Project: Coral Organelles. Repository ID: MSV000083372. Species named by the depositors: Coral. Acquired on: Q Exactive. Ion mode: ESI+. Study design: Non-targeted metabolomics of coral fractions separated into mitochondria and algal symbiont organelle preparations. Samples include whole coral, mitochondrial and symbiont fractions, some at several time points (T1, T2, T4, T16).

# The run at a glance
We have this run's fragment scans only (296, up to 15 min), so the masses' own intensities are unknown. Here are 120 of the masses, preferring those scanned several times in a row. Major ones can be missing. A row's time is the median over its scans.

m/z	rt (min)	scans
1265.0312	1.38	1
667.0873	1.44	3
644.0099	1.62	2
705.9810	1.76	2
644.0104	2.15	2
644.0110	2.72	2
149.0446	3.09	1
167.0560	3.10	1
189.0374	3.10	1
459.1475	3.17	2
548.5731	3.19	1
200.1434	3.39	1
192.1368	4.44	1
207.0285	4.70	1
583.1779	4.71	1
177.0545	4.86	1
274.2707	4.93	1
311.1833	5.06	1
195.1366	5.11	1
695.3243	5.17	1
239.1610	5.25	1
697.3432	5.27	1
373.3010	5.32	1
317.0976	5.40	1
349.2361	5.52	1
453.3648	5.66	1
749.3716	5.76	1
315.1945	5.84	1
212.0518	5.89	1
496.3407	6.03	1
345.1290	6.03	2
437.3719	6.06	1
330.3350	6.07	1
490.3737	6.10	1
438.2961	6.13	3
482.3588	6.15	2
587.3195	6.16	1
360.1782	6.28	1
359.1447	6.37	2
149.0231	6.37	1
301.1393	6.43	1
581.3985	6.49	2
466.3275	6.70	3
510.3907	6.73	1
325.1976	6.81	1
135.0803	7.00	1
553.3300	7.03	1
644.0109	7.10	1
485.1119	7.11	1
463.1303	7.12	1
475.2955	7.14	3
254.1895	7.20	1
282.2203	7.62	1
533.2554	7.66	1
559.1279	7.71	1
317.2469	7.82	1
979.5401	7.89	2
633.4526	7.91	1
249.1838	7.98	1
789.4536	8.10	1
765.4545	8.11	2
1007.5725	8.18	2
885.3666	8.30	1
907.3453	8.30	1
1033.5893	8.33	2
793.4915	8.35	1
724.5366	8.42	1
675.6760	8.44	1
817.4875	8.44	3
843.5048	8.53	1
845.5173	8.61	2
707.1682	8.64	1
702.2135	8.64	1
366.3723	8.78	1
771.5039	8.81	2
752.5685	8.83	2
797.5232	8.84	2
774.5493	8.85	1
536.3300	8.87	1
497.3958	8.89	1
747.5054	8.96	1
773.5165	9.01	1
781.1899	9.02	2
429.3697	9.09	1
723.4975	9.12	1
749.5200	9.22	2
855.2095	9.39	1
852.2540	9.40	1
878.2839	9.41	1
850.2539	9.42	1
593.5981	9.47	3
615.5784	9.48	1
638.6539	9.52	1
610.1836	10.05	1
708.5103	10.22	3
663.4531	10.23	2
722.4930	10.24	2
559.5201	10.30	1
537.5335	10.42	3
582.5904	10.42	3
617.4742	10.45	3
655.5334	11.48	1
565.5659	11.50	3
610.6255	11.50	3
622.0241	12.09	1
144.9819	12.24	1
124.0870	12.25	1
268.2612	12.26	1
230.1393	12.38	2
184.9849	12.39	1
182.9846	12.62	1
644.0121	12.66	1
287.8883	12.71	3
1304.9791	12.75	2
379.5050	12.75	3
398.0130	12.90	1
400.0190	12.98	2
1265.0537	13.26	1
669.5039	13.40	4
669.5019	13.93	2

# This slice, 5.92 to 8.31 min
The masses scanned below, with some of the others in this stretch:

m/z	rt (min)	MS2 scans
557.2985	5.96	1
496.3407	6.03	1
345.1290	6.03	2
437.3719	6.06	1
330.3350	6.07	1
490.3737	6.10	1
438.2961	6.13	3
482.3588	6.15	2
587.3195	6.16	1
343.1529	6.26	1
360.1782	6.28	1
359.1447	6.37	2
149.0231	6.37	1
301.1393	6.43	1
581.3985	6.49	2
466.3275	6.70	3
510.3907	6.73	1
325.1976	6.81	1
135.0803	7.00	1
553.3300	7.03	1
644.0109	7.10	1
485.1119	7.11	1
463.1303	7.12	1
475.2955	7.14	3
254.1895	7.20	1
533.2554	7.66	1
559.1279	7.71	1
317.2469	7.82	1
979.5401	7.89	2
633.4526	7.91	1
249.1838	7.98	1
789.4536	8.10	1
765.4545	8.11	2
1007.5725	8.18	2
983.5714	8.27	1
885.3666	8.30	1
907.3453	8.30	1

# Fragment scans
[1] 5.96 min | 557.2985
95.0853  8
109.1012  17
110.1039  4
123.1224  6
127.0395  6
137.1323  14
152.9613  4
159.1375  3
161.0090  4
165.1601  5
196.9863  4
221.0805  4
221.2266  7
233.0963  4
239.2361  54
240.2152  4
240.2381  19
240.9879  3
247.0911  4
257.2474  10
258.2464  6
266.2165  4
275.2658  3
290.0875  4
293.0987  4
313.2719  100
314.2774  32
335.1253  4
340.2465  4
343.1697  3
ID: Tentative composition C25H49O11S+. A better scan would help confirm this.

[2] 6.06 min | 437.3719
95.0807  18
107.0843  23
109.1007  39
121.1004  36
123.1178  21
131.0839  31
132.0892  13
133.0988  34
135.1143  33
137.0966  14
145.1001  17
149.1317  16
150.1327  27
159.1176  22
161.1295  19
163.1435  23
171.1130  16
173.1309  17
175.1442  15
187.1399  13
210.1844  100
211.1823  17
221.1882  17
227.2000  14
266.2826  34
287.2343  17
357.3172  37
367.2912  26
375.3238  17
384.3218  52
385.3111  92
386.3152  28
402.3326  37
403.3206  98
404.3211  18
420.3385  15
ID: Low-mass fragments fit 171.1130 C8H15N2O2+, 159.1176 C12H15+, 137.0966 C9H13O+, 109.1007 C8H13+.

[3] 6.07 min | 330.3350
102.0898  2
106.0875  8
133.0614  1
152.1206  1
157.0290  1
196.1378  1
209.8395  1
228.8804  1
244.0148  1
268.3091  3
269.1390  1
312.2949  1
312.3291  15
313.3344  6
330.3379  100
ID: Composition C20H44NO2+; not identified further.

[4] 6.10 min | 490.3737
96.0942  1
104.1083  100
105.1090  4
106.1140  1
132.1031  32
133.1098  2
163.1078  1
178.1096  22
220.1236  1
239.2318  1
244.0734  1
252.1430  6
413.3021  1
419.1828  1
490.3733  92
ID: Composition C26H52NO7+; not identified further. A better scan would help confirm this.

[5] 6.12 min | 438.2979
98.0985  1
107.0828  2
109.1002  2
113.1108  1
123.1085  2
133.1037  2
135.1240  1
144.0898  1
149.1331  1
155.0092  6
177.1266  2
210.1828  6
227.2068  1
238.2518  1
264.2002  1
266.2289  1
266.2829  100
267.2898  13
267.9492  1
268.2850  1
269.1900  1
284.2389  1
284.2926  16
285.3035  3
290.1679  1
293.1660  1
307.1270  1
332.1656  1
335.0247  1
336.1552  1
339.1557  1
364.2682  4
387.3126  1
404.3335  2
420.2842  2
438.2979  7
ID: Tentative composition C21H45NO6P+. A better scan would help confirm this.

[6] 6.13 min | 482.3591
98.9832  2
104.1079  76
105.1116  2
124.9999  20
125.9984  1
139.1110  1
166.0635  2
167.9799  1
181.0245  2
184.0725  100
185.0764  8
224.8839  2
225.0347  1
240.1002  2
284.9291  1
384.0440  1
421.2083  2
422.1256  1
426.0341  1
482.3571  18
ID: Probably LPC O-16:0, C24H52NO6P, as [M+H]+. (p = 0.89).
Assigned peaks: 104.1079 C5H14NO+ | 124.9999 C2H6O4P+ | 184.0725 C5H15NO4P+ | 482.3571 precursor

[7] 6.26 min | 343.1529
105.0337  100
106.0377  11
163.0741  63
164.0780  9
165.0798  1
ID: [M+H]+ of C20H22O5; best candidate, uncertain: Di(propylene glycol) dibenzoate, CC(COCC(C)OC(=O)c1ccccc1)OC(=O)c1ccccc1. (p = 0.51). Likely class: Benzene and substituted derivatives.
Assigned peaks: 105.0337 C7H5O+
Possible structures for C20H22O5 [M+H]+ (probability): Di(propylene glycol) dibenzoate, CC(COCC(C)OC(=O)c1ccccc1)OC(=O)c1ccccc1 (51%) | 2-(2-benzoyloxypropoxy)propyl benzoate, CC(COC(=O)c1ccccc1)OCC(C)OC(=O)c1ccccc1 (11%) | 3-(3-benzoyloxypropoxy)propyl benzoate, O=C(OCCCOCCCOC(=O)c1ccccc1)c1ccccc1 (7%) | 2-(1-benzoyloxypropan-2-yloxy)propyl benzoate, CC(COC(=O)c1ccccc1)OC(C)COC(=O)c1ccccc1 (6%) | other (25%)

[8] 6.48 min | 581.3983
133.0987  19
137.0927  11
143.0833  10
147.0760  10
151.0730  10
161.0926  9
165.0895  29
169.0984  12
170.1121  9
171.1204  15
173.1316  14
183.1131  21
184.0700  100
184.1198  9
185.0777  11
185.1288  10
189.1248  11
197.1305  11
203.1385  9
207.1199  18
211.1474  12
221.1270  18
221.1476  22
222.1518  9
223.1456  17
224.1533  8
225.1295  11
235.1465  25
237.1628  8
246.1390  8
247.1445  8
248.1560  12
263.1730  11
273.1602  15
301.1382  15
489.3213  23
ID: Low-mass fragments fit 161.0926 C6H13N2O3+, 147.0760 C5H11N2O3+.

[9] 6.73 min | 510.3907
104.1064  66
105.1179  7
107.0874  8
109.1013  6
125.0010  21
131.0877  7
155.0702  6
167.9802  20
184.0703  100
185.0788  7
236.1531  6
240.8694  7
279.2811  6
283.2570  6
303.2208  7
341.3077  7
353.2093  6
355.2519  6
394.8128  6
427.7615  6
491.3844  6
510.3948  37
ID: Composition C26H57NO6P+; not identified further. A better scan would help confirm this.

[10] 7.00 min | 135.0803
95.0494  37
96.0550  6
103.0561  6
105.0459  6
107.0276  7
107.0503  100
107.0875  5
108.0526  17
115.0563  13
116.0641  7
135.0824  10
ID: Composition C9H11O+; not identified further. A better scan would help confirm this.

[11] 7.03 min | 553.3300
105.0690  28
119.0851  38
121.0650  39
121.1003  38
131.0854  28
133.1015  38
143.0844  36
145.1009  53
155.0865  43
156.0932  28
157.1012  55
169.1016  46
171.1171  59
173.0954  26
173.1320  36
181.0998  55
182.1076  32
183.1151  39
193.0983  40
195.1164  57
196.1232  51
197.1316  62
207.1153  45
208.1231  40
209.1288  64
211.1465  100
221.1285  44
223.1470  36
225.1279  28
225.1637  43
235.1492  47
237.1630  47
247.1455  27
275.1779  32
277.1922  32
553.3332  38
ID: Low-mass fragments fit 173.1320 C13H17+, 171.1171 C13H15+, 169.1016 C13H13+, 157.1012 C12H13+, 145.1009 C11H13+, 133.1015 C10H13+, 131.0854 C10H11+, 121.0650 C8H9O+, 119.0851 C9H11+.

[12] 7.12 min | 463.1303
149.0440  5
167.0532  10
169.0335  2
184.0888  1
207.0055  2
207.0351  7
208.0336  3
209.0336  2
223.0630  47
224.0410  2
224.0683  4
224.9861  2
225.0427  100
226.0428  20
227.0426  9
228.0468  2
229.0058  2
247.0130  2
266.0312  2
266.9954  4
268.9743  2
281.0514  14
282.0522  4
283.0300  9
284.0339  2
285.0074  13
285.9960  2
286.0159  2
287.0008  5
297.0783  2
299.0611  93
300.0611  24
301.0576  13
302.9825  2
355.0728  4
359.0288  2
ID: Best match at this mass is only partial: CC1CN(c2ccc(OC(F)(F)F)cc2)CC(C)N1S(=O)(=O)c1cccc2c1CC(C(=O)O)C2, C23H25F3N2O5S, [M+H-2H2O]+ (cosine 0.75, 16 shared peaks).

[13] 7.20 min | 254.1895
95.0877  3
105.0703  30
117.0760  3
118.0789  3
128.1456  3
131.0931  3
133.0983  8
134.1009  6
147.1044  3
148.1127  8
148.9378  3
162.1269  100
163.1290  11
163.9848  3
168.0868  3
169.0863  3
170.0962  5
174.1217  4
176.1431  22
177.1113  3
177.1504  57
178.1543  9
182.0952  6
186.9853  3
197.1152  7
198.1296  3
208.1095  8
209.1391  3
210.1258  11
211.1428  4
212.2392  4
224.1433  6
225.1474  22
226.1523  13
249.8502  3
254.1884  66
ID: Neutral losses: C6H6 to 176.1431. Low-mass fragments fit 148.1127 C10H14N+, 105.0703 C8H9+.

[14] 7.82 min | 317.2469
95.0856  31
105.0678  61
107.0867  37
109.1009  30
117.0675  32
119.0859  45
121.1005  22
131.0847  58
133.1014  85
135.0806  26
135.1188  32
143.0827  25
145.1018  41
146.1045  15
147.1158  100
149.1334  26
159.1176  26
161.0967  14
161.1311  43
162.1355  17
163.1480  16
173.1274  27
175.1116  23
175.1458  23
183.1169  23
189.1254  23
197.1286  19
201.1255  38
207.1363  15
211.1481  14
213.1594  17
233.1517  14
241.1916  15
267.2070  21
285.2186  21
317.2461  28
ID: Composition C21H33O2+; not identified further. A better scan would help confirm this.

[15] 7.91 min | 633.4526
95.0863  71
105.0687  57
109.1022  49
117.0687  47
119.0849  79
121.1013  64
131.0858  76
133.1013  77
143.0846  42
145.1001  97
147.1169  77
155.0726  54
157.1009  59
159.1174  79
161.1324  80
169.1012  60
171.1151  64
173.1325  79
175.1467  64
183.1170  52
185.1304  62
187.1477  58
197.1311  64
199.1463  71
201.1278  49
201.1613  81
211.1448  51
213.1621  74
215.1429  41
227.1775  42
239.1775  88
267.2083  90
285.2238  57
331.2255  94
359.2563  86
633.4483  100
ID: Tentative composition C41H61O5+. This spectrum alone may not be enough to confirm it.

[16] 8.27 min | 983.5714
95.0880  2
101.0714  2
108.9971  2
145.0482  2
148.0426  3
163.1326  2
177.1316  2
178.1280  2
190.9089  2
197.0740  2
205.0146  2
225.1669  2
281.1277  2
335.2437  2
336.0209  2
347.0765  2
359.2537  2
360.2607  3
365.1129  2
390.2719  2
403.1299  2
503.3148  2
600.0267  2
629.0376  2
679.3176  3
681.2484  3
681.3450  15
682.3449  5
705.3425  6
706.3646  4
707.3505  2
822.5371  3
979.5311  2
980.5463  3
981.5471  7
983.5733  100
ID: Low-mass fragments fit 163.1326 C8H19O3+, 101.0714 C4H9N2O+.

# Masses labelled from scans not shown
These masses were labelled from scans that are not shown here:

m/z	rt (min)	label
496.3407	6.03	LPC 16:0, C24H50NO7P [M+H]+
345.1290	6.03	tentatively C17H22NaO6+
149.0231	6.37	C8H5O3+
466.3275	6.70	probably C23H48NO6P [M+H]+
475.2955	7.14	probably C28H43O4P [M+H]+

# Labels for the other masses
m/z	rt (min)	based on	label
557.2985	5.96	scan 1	tentatively C25H49O11S+
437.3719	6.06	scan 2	unknown
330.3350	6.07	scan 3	probably C20H44NO2+
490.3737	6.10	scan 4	probably C26H52NO7+
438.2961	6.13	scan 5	tentatively C21H45NO6P+
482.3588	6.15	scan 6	likely LPC O-16:0, C24H52NO6P [M+H]+
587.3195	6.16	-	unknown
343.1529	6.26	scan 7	tentatively Di(propylene glycol) dibenzoate, C20H22O5 [M+H]+, usually a lab contaminant
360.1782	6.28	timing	probably [M+NH4]+ of the molecule that gives 343.1529 (tentatively Di(propylene glycol) dibenzoate), usually a lab contaminant
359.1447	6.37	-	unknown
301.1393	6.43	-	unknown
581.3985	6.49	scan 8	unknown
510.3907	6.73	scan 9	probably C26H57NO6P+
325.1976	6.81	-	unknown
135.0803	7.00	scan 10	probably C9H11O+
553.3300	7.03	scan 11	unknown
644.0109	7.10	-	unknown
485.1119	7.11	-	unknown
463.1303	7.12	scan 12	unknown
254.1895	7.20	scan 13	unknown
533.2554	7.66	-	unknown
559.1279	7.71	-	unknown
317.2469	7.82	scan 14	probably C21H33O2+
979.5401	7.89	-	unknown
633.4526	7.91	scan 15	tentatively C41H61O5+
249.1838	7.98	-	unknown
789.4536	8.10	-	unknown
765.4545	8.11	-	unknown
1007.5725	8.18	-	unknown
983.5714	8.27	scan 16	unknown
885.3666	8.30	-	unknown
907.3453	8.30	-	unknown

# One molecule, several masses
- At 6.26 min, 2 masses probably come from one molecule, tentatively Di(propylene glycol) dibenzoate (C20H22O5), usually a lab contaminant: 343.1529 [M+H]+ and 360.1782 [M+NH4]+.